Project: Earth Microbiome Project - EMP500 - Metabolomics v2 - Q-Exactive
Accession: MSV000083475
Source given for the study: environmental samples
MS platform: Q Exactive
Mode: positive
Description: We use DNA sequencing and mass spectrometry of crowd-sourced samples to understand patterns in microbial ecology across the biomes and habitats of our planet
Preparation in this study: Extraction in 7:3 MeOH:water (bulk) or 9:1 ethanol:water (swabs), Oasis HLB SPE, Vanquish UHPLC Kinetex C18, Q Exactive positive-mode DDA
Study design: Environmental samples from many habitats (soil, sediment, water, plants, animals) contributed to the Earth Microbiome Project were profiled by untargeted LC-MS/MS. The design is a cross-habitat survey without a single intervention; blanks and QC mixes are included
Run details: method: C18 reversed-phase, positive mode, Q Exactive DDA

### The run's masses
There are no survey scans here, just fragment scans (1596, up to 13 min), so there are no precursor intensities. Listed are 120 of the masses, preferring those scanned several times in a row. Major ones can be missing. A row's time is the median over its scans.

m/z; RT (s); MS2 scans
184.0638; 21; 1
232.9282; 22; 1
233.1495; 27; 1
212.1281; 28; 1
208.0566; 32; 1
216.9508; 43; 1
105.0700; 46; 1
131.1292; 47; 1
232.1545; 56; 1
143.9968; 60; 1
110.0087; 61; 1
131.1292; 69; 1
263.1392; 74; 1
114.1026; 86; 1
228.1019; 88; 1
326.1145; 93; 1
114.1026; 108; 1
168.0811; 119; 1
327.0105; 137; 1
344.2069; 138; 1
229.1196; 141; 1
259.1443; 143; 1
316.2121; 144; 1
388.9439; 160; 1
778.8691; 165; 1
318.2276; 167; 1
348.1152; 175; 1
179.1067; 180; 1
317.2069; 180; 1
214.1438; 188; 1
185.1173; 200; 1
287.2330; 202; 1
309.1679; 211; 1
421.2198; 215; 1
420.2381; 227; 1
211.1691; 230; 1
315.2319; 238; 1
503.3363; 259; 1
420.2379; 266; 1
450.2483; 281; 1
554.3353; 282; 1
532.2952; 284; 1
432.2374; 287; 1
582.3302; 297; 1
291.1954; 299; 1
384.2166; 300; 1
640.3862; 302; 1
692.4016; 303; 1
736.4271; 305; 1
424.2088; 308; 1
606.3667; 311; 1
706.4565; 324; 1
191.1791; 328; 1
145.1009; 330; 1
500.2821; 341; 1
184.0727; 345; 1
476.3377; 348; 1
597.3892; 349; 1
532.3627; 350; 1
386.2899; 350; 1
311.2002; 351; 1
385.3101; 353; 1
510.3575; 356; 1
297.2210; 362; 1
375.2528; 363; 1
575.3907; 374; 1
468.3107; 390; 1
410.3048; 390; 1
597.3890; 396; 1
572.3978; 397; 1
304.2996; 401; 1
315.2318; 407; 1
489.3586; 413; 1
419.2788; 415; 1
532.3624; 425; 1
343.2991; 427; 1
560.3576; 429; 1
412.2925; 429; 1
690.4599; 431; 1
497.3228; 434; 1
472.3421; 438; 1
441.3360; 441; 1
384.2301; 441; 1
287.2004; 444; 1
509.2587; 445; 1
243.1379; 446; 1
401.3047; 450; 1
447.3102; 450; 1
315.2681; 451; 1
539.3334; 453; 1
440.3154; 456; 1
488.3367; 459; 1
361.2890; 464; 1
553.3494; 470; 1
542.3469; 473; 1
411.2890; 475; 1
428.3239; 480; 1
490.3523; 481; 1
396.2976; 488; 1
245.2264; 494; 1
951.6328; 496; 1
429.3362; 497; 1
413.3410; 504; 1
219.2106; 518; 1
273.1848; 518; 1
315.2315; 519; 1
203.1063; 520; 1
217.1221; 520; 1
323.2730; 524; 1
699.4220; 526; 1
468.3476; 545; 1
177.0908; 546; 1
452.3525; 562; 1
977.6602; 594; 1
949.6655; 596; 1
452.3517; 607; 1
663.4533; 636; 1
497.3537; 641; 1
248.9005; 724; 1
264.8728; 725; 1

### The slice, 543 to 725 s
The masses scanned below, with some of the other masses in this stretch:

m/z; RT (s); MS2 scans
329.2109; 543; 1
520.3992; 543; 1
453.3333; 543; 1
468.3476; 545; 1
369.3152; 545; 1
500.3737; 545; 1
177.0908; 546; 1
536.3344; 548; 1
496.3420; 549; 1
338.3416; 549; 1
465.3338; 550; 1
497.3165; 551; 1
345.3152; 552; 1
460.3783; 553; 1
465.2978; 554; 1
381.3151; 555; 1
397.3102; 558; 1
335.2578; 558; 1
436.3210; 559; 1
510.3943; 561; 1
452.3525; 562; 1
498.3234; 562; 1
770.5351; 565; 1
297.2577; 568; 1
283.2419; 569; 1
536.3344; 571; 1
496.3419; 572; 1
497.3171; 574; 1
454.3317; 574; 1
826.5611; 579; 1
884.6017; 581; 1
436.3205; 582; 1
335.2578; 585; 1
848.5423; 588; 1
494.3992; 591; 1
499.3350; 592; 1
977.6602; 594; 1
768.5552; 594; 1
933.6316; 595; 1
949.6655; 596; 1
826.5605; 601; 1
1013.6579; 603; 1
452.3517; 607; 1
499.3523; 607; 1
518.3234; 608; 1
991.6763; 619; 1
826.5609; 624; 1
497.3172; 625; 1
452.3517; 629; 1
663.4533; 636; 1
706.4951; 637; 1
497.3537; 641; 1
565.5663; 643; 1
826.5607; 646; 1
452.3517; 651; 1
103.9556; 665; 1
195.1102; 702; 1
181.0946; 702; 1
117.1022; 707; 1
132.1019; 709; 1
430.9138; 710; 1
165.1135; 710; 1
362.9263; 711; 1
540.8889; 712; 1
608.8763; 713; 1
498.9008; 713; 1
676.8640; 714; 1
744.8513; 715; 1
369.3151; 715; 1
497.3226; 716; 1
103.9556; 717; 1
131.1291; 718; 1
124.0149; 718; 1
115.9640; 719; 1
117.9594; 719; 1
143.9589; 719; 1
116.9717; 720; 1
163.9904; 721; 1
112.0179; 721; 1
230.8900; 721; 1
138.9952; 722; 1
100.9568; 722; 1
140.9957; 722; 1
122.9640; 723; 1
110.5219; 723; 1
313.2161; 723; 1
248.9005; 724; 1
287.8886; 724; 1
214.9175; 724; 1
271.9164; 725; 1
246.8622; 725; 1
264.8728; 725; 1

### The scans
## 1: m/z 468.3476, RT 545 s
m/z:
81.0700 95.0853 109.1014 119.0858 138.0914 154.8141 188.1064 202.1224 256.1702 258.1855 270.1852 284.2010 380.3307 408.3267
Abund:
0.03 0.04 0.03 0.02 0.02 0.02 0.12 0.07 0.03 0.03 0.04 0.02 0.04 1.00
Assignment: Ion C30H46NO3+, likely [M+H]+ of C30H45NO3; structure open. Estimated probability 0.90.
Fragment ions:
  188.1064 C12H14NO+
  202.1224 C13H16NO+
  380.3307 C27H42N+ loss of C3H4O3
  408.3267 C28H42NO+ loss of C2H4O2

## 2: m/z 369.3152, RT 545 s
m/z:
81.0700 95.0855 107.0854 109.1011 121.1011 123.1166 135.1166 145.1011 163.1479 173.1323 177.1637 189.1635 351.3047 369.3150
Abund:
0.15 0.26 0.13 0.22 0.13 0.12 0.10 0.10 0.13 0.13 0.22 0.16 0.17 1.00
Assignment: Ion formula C26H41O+; adduct and structure open. Estimated probability 0.99.
Fragment ions:
  81.0700 C6H9+
  95.0855 C7H11+
  107.0854 C8H11+
  109.1011 C8H13+
  145.1011 C11H13+
  163.1479 C12H19+
  173.1323 C13H17+
  177.1637 C13H21+
  189.1635 C14H21+
  351.3047 C26H39+ loss of H2O
  369.3150 precursor

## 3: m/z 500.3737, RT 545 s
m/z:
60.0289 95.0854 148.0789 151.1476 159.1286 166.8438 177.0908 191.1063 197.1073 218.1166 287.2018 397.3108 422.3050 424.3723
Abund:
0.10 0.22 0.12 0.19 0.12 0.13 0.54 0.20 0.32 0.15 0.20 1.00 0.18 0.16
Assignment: Best ion formula, uncertain: C31H50NO4+. Estimated probability 0.61.
Fragment ions:
  95.0854 C7H11+
  151.1476 C11H19+
  177.0908 C11H13O2+
  191.1063 C12H15O2+
  218.1166 C13H16NO2+
  397.3108 C27H41O2+
  422.3050 C28H40NO2+

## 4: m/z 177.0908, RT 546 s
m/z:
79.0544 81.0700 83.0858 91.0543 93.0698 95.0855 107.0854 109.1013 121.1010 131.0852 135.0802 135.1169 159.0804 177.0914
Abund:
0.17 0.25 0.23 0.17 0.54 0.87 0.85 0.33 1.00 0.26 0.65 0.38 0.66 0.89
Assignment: Ion formula C11H13O2+; adduct and structure open. Estimated probability 1.00.
Fragment ions:
  79.0544 C6H7+ loss of C5H6O2
  81.0700 C6H9+ loss of C5H4O2
  91.0543 C7H7+ loss of C4H6O2
  93.0698 C7H9+ loss of C4H4O2
  95.0855 C7H11+ loss of C4H2O2
  107.0854 C8H11+ loss of C3H2O2
  131.0852 C10H11+ loss of CH2O2
  135.0802 C9H11O+ loss of C2H2O
  159.0804 C11H11O+ loss of H2O
  177.0914 precursor

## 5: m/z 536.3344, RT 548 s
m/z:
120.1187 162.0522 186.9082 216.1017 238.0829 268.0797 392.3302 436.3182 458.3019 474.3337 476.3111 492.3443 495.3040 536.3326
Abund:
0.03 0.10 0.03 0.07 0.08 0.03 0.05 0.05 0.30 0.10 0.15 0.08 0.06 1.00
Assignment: Best ion formula, uncertain: C31H47NNaO5+. Estimated probability 0.69.
Ranked candidates for C31H47NO5 [M+Na]+:
  CC(=O)OC1CC2(C)C(CC(N)C3C4(C)CCC(O)C(C)C4CCC32C)C1=C(C=CC=C(C)C)C(=O)O: 0.18
  CC(=O)OC1CC2(C)C(C1=C(C=CC=C(C)C)C(=O)O)C(N)CC1C3(C)CCC(O)C(C)C3CCC12C: 0.14
  CC(=O)OC1CCC2(C)C(CCC3(C)C2CCC2C4C5(CCC4(C(C)=NO)OC5=O)CCC23C)C1(C)C: 0.04
  Daphnezomine D, CC(=O)OC1CCC2(C)OC(O)C1(C)C2CCC12C3=[N+]([O-])C4C(CCC45CCCC51)C2CCC3C(C)C: 0.03
  none of these: 0.61
Fragment ions:
  162.0522 C7H9NNaO2+
  216.1017 C13H14NO2+
  238.0829 C13H13NNaO2+
  436.3182 C27H43NNaO2+
  458.3019 C29H41NNaO2+ loss of C2H6O3
  474.3337 C30H45NNaO2+ loss of CH2O3
  492.3443 C30H47NNaO3+ loss of CO2
  536.3326 precursor

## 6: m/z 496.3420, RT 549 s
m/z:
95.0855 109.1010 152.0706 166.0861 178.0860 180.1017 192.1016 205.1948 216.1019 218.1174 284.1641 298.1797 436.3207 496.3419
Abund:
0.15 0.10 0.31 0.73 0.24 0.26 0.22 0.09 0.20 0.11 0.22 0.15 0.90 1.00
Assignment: Ion formula C31H46NO4+; adduct and structure open. Estimated probability 0.99.
Fragment ions:
  95.0855 C7H11+
  109.1010 C8H13+
  152.0706 C8H10NO2+
  166.0861 C9H12NO2+
  178.0860 C10H12NO2+
  180.1017 C10H14NO2+
  192.1016 C11H14NO2+
  205.1948 C15H25+
  216.1019 C13H14NO2+
  218.1174 C13H16NO2+
  284.1641 C18H22NO2+
  298.1797 C19H24NO2+
  436.3207 C29H42NO2+ loss of C2H4O2
  496.3419 precursor

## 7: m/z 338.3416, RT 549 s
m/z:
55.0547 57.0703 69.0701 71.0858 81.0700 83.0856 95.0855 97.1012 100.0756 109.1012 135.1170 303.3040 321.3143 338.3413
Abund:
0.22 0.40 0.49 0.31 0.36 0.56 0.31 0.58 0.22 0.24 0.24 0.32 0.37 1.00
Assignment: Ion C22H44NO+, likely [M+H]+ of C22H43NO; structure open. Estimated probability 0.95.
Fragment ions:
  55.0547 C4H7+
  57.0703 C4H9+
  69.0701 C5H9+
  71.0858 C5H11+
  81.0700 C6H9+
  83.0856 C6H11+
  95.0855 C7H11+
  97.1012 C7H13+
  100.0756 C5H10NO+
  109.1012 C8H13+
  303.3040 C22H39+ loss of H2O + NH3
  321.3143 C22H41O+ loss of NH3
  338.3413 precursor

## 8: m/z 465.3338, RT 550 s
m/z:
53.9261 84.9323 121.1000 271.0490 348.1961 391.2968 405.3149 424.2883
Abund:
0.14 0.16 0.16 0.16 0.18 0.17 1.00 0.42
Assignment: Best ion formula, uncertain: C29H46NaO3+. Another ion of the same compound would help confirm this.

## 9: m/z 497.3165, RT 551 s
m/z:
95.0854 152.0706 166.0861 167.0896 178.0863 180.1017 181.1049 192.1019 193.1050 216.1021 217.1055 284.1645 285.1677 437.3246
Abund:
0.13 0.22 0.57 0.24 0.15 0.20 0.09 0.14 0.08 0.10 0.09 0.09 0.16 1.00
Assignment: Small ions: 152.0706 C8H10NO2+, 95.0854 C7H11+. No confident formula. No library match.

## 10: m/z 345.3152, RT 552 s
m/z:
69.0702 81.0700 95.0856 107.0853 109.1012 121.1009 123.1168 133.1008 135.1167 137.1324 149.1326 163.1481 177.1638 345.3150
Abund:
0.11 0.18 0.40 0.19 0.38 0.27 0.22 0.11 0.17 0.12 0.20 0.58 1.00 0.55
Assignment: Ion formula C24H41O+; adduct and structure open. Estimated probability 0.97.
Fragment ions:
  69.0702 C5H9+
  81.0700 C6H9+
  95.0856 C7H11+
  107.0853 C8H11+
  109.1012 C8H13+
  137.1324 C10H17+
  149.1326 C11H17+
  163.1481 C12H19+
  177.1638 C13H21+
  345.3150 precursor

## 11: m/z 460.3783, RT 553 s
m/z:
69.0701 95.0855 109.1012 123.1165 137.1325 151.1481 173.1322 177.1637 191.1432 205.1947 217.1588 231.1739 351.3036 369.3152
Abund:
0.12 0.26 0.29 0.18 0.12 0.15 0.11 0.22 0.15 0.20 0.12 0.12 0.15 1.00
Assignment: Ion formula C29H50NO3+; adduct and structure open. Estimated probability 0.90.
Fragment ions:
  69.0701 C5H9+
  95.0855 C7H11+
  109.1012 C8H13+
  137.1325 C10H17+
  151.1481 C11H19+
  173.1322 C13H17+
  177.1637 C13H21+
  191.1432 C13H19O+
  205.1947 C15H25+
  217.1588 C15H21O+
  231.1739 C16H23O+
  351.3036 C26H39+
  369.3152 C26H41O+ loss of C3H9NO2

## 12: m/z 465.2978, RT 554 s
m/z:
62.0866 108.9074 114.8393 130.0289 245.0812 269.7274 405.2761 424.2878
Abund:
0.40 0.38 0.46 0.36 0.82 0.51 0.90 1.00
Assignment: Best ion formula, uncertain: C28H42NaO4+. Another ion of the same compound would help confirm this.

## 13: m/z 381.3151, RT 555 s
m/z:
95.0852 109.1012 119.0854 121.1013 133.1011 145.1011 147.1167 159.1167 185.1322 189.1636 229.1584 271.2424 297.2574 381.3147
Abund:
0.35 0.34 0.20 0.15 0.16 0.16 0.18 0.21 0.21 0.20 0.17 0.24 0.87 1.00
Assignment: Ion formula C27H41O+; adduct and structure open. Estimated probability 1.00.
Fragment ions:
  95.0852 C7H11+
  109.1012 C8H13+
  119.0854 C9H11+
  145.1011 C11H13+
  147.1167 C11H15+
  159.1167 C12H15+
  185.1322 C14H17+
  189.1636 C14H21+
  229.1584 C16H21O+
  271.2424 C20H31+
  297.2574 C22H33+ loss of C5H8O
  381.3147 precursor

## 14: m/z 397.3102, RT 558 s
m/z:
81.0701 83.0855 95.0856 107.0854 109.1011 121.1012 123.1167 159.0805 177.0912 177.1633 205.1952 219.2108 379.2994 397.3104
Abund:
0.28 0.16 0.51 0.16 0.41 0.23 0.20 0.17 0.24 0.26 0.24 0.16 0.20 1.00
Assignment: Ion formula C27H41O2+; adduct and structure open. Estimated probability 1.00.
Fragment ions:
  81.0701 C6H9+
  83.0855 C6H11+
  95.0856 C7H11+
  107.0854 C8H11+
  109.1011 C8H13+
  159.0805 C11H11O+
  177.0912 C11H13O2+
  177.1633 C13H21+
  205.1952 C15H25+
  219.2108 C16H27+
  379.2994 C27H39O+ loss of H2O
  397.3104 precursor

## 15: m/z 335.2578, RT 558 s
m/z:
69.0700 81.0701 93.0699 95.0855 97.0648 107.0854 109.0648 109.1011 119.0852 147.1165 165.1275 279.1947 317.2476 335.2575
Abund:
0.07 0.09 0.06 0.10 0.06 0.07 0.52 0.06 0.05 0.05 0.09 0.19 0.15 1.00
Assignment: Ion formula C21H35O3+; adduct and structure open. Estimated probability 1.00.
Fragment ions:
  69.0700 C5H9+
  81.0701 C6H9+
  93.0699 C7H9+
  95.0855 C7H11+
  97.0648 C6H9O+
  107.0854 C8H11+
  109.0648 C7H9O+
  109.1011 C8H13+
  119.0852 C9H11+
  147.1165 C11H15+
  165.1275 C11H17O+
  279.1947 C17H27O3+ loss of C4H8
  317.2476 C21H33O2+ loss of H2O
  335.2575 precursor

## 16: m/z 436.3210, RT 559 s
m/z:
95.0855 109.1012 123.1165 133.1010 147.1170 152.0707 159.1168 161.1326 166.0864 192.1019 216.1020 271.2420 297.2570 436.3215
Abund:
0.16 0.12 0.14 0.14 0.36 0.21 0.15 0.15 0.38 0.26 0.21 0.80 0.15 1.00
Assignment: Level 4: C29H42NO2+.
Fragment ions:
  95.0855 C7H11+
  109.1012 C8H13+
  147.1170 C11H15+
  152.0707 C8H10NO2+
  159.1168 C12H15+
  161.1326 C12H17+
  166.0864 C9H12NO2+
  192.1019 C11H14NO2+
  216.1020 C13H14NO2+
  271.2420 C20H31+
  297.2570 C22H33+
  436.3215 precursor

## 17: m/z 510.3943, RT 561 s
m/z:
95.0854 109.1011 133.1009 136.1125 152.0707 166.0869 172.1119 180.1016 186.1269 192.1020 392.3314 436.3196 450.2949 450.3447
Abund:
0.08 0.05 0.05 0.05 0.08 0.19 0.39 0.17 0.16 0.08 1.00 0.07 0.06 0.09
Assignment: Ion formula C33H52NO3+; adduct and structure open. Estimated probability 0.93.
Fragment ions:
  95.0854 C7H11+
  109.1011 C8H13+
  136.1125 C9H14N+
  152.0707 C8H10NO2+
  166.0869 C9H12NO2+
  172.1119 C12H14N+
  180.1016 C10H14NO2+
  186.1269 C13H16N+
  192.1020 C11H14NO2+
  392.3314 C28H42N+
  436.3196 C29H42NO2+ loss of C4H10O

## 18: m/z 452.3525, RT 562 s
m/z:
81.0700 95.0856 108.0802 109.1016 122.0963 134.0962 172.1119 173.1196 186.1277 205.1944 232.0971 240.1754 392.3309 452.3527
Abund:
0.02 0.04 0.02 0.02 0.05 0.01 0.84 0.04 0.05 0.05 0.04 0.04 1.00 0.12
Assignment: Ion formula C30H46NO2+; adduct and structure open. Estimated probability 0.98.
Fragment ions:
  95.0856 C7H11+
  122.0963 C8H12N+
  172.1119 C12H14N+
  186.1277 C13H16N+
  205.1944 C15H25+
  240.1754 C17H22N+
  392.3309 C28H42N+ loss of C2H4O2
  452.3527 precursor

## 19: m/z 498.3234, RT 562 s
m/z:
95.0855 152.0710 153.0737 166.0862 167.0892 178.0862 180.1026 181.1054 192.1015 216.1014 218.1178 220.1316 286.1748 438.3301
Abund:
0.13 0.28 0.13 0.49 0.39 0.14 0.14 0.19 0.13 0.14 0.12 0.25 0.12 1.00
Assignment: Small ions: 152.0710 C8H10NO2+, 95.0855 C7H11+. No confident formula. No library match.

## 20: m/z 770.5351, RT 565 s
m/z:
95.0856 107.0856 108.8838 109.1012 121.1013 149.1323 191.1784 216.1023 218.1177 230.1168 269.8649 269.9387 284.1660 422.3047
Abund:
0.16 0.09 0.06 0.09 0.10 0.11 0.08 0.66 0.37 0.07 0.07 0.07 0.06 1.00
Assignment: Small ions: 149.1323 C11H17+, 109.1012 C8H13+, 107.0856 C8H11+, 95.0856 C7H11+. No confident formula. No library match.

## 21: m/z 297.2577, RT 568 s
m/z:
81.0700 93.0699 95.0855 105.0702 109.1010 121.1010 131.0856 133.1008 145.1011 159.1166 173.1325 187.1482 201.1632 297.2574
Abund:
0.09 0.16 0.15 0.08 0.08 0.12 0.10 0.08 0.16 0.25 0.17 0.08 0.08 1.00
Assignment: Ion formula C22H33+; adduct and structure open. Estimated probability 0.92.
Fragment ions:
  81.0700 C6H9+
  93.0699 C7H9+
  95.0855 C7H11+
  105.0702 C8H9+
  109.1010 C8H13+
  131.0856 C10H11+
  145.1011 C11H13+
  159.1166 C12H15+
  173.1325 C13H17+
  187.1482 C14H19+
  201.1632 C15H21+ loss of C7H12
  297.2574 precursor

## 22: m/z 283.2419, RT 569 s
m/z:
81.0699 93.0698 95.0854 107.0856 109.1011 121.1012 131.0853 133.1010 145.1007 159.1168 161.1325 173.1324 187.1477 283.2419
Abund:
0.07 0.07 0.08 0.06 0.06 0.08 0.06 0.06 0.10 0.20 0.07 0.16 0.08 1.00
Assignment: Ion formula C21H31+; adduct and structure open. Estimated probability 0.95.
Ranked candidates for C21H34O2 [M+H-2H2O]+:
  C=CC1CCC2C3C(O)CC4CC(O)CCC4(C)C3CCC12C: 0.16
  C=CC1CCC2C3CCC4CC(O)CCC4(C)C3CC(O)C12C: 0.09
  none of these: 0.75
Fragment ions:
  81.0699 C6H9+
  93.0698 C7H9+
  95.0854 C7H11+
  107.0856 C8H11+
  109.1011 C8H13+
  131.0853 C10H11+
  145.1007 C11H13+
  159.1168 C12H15+
  161.1325 C12H17+
  173.1324 C13H17+
  187.1477 C14H19+ loss of C7H12
  283.2419 precursor

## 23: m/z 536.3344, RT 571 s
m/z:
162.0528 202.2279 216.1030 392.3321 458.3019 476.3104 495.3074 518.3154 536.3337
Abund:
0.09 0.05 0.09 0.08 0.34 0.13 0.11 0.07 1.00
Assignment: Best ion formula, uncertain: C31H47NNaO5+. Estimated probability 0.69.
Ranked candidates for C31H47NO5 [M+Na]+:
  CC(=O)OC1CC2(C)C(CC(N)C3C4(C)CCC(O)C(C)C4CCC32C)C1=C(C=CC=C(C)C)C(=O)O: 0.18
  CC(=O)OC1CC2(C)C(C1=C(C=CC=C(C)C)C(=O)O)C(N)CC1C3(C)CCC(O)C(C)C3CCC12C: 0.14
  CC(=O)OC1CCC2(C)C(CCC3(C)C2CCC2C4C5(CCC4(C(C)=NO)OC5=O)CCC23C)C1(C)C: 0.04
  Daphnezomine D, CC(=O)OC1CCC2(C)OC(O)C1(C)C2CCC12C3=[N+]([O-])C4C(CCC45CCCC51)C2CCC3C(C)C: 0.03
  none of these: 0.61
Fragment ions:
  162.0528 C7H9NNaO2+
  392.3321 C28H42N+
  458.3019 C29H41NNaO2+ loss of C2H6O3
  495.3074 C29H44NaO5+ loss of C2H3N
  536.3337 precursor

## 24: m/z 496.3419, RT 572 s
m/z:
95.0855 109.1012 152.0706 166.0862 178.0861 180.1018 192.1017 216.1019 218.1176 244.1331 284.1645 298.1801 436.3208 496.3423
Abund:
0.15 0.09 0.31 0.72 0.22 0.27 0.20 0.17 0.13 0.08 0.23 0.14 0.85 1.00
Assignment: Ion formula C31H46NO4+; adduct and structure open. Estimated probability 0.99.
Fragment ions:
  95.0855 C7H11+
  109.1012 C8H13+
  152.0706 C8H10NO2+
  166.0862 C9H12NO2+
  178.0861 C10H12NO2+
  180.1018 C10H14NO2+
  192.1017 C11H14NO2+
  216.1019 C13H14NO2+
  218.1176 C13H16NO2+
  244.1331 C15H18NO2+
  284.1645 C18H22NO2+
  298.1801 C19H24NO2+
  436.3208 C29H42NO2+ loss of C2H4O2
  496.3423 precursor

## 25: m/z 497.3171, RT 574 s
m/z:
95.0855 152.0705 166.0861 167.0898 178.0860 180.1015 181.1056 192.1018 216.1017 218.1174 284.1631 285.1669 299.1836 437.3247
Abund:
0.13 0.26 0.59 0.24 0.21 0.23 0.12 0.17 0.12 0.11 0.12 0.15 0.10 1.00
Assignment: Small ions: 152.0705 C8H10NO2+, 95.0855 C7H11+. No confident formula. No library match.

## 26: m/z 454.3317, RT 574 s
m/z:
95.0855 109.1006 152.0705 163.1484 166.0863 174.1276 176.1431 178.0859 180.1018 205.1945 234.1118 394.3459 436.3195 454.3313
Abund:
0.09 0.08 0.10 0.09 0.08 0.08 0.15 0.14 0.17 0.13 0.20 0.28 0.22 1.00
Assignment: Ion formula C29H44NO3+; adduct and structure open. Estimated probability 0.99.
Fragment ions:
  95.0855 C7H11+
  109.1006 C8H13+
  152.0705 C8H10NO2+
  163.1484 C12H19+
  166.0863 C9H12NO2+
  174.1276 C12H16N+
  176.1431 C12H18N+
  178.0859 C10H12NO2+
  180.1018 C10H14NO2+
  205.1945 C15H25+
  234.1118 C13H16NO3+
  436.3195 C29H42NO2+ loss of H2O
  454.3313 precursor

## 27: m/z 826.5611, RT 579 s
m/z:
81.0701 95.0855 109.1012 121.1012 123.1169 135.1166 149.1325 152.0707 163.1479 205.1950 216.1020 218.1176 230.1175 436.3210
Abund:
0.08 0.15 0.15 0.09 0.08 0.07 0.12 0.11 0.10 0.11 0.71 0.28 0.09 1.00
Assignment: Small ions: 163.1479 C12H19+, 152.0707 C8H10NO2+, 149.1325 C11H17+, 109.1012 C8H13+, 95.0855 C7H11+, 81.0701 C6H9+. No confident formula. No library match.

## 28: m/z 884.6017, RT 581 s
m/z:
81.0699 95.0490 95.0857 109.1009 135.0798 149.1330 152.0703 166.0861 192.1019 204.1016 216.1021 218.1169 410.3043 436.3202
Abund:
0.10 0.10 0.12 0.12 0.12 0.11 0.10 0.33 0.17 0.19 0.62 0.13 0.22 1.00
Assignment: Small ions: 152.0703 C8H10NO2+, 149.1330 C11H17+, 109.1009 C8H13+, 95.0857 C7H11+, 95.0490 C6H7O+, 81.0699 C6H9+. No confident formula. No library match.

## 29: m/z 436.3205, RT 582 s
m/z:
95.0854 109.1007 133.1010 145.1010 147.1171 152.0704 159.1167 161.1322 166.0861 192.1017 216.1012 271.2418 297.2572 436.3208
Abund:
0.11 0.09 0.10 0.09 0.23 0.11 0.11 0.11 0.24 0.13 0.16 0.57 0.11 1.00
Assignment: Tentative formulas, best first: C29H42NO2+, score 0.88. Assuming C29H42NO2+: fragments: 297.2572 C22H33+, 271.2418 C20H31+, 216.1012 C13H14NO2+, 192.1017 C11H14NO2+, 166.0861 C9H12NO2+, 161.1322 C12H17+, 159.1167 C12H15+, 152.0704 C8H10NO2+, 147.1171 C11H15+, 145.1010 C11H13+, 109.1007 C8H13+, 95.0854 C7H11+. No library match. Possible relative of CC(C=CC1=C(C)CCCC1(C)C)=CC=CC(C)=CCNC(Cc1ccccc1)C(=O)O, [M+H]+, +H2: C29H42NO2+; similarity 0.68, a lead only.

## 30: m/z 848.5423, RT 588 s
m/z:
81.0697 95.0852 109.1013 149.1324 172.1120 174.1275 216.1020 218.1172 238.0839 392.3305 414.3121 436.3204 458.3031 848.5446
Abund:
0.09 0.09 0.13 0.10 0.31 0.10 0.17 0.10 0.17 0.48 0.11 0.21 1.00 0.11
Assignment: Small ions: 174.1275 C12H16N+, 172.1120 C12H14N+, 149.1324 C11H17+, 109.1013 C8H13+, 95.0852 C7H11+, 81.0697 C6H9+. No confident formula. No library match.

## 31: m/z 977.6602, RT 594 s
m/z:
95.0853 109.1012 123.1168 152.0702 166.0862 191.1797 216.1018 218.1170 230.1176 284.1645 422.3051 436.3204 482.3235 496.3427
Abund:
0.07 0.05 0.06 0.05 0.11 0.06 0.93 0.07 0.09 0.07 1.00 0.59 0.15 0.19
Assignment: Small ions: 109.1012 C8H13+, 95.0853 C7H11+. No confident formula. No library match.

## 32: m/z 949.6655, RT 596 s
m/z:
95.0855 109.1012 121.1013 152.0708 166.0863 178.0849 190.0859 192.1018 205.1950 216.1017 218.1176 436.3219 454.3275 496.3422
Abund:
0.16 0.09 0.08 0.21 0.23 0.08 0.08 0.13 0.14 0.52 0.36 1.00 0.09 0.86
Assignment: Small ions: 152.0708 C8H10NO2+, 109.1012 C8H13+, 95.0855 C7H11+. No confident formula. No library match.

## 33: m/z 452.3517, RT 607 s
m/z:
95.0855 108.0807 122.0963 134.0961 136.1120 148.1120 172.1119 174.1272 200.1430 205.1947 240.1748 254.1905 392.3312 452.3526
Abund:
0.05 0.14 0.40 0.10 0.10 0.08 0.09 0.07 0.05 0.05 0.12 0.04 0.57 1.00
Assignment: Ion formula C30H46NO2+; adduct and structure open. Estimated probability 0.94.
Fragment ions:
  95.0855 C7H11+
  108.0807 C7H10N+
  122.0963 C8H12N+
  134.0961 C9H12N+
  136.1120 C9H14N+
  148.1120 C10H14N+
  172.1119 C12H14N+
  174.1272 C12H16N+
  200.1430 C14H18N+
  205.1947 C15H25+
  240.1748 C17H22N+
  254.1905 C18H24N+
  392.3312 C28H42N+ loss of C2H4O2
  452.3526 precursor

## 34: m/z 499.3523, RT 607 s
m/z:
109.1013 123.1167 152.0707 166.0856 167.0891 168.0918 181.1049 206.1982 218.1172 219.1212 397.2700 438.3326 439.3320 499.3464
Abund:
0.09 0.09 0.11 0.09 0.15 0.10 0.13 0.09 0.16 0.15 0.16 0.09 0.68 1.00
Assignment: Mass differences fit C2H4O2 to 439.3320. Small ions: 152.0707 C8H10NO2+, 109.1013 C8H13+. No confident formula. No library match.

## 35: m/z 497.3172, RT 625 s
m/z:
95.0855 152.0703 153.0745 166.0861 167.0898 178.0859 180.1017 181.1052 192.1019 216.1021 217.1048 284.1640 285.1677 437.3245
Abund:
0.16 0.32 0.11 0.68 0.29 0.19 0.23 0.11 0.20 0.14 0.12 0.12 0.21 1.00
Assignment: Small ions: 152.0703 C8H10NO2+, 95.0855 C7H11+. No confident formula. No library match.

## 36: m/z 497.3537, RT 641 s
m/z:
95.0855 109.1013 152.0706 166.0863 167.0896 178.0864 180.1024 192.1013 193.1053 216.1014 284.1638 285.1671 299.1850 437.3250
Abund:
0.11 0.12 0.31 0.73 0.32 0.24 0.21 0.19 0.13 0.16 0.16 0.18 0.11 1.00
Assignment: Small ions: 152.0706 C8H10NO2+, 109.1013 C8H13+, 95.0855 C7H11+. No confident formula. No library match.

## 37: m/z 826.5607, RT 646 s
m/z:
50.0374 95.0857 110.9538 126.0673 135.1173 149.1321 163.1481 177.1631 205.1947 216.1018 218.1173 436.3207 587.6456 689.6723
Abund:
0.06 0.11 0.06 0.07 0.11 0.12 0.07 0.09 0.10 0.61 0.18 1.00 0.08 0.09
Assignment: Small ions: 163.1481 C12H19+, 149.1321 C11H17+, 95.0857 C7H11+. No confident formula. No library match.

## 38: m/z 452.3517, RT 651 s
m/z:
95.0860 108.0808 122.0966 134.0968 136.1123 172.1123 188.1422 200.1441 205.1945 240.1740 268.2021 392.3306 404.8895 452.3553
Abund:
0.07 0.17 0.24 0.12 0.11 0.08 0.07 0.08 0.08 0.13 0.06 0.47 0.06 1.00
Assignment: Mass differences fit C2H4O2 to 392.3306. Tentative formulas, best first: C30H46NO2+, score 0.88. Assuming C30H46NO2+: fragment formulas: 392.3306 C28H42N+, 240.1740 C17H22N+, 205.1945 C15H25+, 200.1441 C14H18N+, 172.1123 C12H14N+, 136.1123 C9H14N+, 134.0968 C9H12N+, 122.0966 C8H12N+, 108.0808 C7H10N+, 95.0860 C7H11+. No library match.

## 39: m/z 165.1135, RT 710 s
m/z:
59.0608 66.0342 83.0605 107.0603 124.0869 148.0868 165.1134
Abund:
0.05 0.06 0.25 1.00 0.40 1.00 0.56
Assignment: Ion formula C8H13N4+; adduct and structure open. Estimated probability 1.00.
Fragment ions:
  59.0608 C2H7N2+
  66.0342 C4H4N+ loss of C4H9N3
  83.0605 C4H7N2+ loss of C4H6N2
  107.0603 C6H7N2+ loss of C2H6N2
  124.0869 C6H10N3+ loss of C2H3N
  148.0868 C8H10N3+ loss of NH3
  165.1134 precursor

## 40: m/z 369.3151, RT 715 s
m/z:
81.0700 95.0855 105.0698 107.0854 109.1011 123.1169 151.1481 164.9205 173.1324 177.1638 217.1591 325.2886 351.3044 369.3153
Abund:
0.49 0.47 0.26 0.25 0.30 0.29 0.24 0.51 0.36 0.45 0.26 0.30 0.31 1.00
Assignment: Ion formula C26H41O+; adduct and structure open. Estimated probability 0.99.
Fragment ions:
  81.0700 C6H9+
  95.0855 C7H11+
  105.0698 C8H9+
  107.0854 C8H11+
  109.1011 C8H13+
  151.1481 C11H19+
  173.1324 C13H17+
  177.1638 C13H21+
  217.1591 C15H21O+
  325.2886 C24H37+ loss of C2H4O
  351.3044 C26H39+ loss of H2O
  369.3153 precursor

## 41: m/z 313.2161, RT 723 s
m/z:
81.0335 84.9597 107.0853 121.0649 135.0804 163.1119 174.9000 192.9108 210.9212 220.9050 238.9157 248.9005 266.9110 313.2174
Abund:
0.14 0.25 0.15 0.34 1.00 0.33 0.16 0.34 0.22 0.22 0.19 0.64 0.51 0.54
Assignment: Ion formula C21H29O2+; adduct and structure open.

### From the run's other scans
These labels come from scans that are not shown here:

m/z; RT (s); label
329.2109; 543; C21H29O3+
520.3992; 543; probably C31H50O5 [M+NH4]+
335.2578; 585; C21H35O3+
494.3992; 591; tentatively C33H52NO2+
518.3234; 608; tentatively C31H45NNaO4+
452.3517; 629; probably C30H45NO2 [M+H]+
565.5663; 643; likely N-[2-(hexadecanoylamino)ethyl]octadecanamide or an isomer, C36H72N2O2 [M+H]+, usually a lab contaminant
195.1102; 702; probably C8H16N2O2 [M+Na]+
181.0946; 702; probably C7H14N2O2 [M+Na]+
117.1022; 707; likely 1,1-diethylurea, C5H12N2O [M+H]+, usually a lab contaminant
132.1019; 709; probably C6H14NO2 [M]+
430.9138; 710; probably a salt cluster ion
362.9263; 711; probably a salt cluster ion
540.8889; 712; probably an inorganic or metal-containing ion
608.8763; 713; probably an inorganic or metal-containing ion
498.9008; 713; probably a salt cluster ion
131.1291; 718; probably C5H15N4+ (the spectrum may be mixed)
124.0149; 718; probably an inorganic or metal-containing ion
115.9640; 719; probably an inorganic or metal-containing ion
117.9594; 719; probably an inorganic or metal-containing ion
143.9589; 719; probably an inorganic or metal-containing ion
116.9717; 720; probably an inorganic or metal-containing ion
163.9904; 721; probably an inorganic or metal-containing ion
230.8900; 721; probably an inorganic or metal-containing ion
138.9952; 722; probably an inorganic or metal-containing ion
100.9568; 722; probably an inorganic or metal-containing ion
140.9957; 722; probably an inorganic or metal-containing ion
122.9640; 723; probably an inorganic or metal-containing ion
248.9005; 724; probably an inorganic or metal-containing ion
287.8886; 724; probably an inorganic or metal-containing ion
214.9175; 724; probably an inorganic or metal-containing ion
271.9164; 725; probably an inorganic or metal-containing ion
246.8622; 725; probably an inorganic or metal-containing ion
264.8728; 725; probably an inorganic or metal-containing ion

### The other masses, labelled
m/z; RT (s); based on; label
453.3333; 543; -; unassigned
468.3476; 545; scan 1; probably C30H45NO3 [M+H]+
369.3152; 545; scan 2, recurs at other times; C26H41O+ (perhaps background, or a peak's tail)
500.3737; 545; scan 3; tentatively C31H50NO4+
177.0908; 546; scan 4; C11H13O2+
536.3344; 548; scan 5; tentatively C31H47NNaO5+
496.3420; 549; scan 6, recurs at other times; C31H46NO4+ (perhaps background, or a peak's tail)
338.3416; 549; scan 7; probably C22H43NO [M+H]+
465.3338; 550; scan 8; tentatively C29H46NaO3+
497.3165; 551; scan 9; unassigned
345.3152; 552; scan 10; C24H41O+
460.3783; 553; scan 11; C29H50NO3+
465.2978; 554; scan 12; tentatively C28H42NaO4+
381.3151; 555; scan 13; C27H41O+
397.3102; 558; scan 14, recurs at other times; C27H41O2+ (perhaps background, or a peak's tail)
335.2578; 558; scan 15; C21H35O3+
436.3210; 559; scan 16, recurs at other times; C29H42NO2+ (perhaps background, or a peak's tail)
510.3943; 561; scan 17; C33H52NO3+
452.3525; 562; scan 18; C30H46NO2+
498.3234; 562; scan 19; unassigned
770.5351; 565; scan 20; unassigned
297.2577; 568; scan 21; C22H33+
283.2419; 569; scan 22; C21H31+
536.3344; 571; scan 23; tentatively C31H47NNaO5+
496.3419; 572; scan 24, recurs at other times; C31H46NO4+ (perhaps background, or a peak's tail)
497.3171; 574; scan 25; unassigned
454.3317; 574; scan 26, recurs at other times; C29H44NO3+ (perhaps background, or a peak's tail)
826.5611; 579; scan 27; unassigned
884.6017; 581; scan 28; unassigned
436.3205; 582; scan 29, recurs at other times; unassigned (perhaps background, or a peak's tail)
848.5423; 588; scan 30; unassigned
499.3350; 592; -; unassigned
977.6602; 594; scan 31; unassigned
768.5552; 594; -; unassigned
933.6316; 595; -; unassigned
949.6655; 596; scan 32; unassigned
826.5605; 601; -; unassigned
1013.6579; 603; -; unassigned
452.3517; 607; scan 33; C30H46NO2+
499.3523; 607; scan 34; unassigned
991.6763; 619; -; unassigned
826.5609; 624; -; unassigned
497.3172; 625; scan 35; unassigned
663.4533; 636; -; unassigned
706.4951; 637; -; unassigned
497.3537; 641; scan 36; unassigned
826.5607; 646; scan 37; unassigned
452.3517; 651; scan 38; unassigned
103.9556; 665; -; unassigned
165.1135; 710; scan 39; C8H13N4+
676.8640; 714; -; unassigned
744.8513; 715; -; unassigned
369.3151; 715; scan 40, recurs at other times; C26H41O+ (perhaps background, or a peak's tail)
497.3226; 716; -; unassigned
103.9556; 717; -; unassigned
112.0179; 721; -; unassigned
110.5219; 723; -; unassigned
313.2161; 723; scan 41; probably C21H29O2+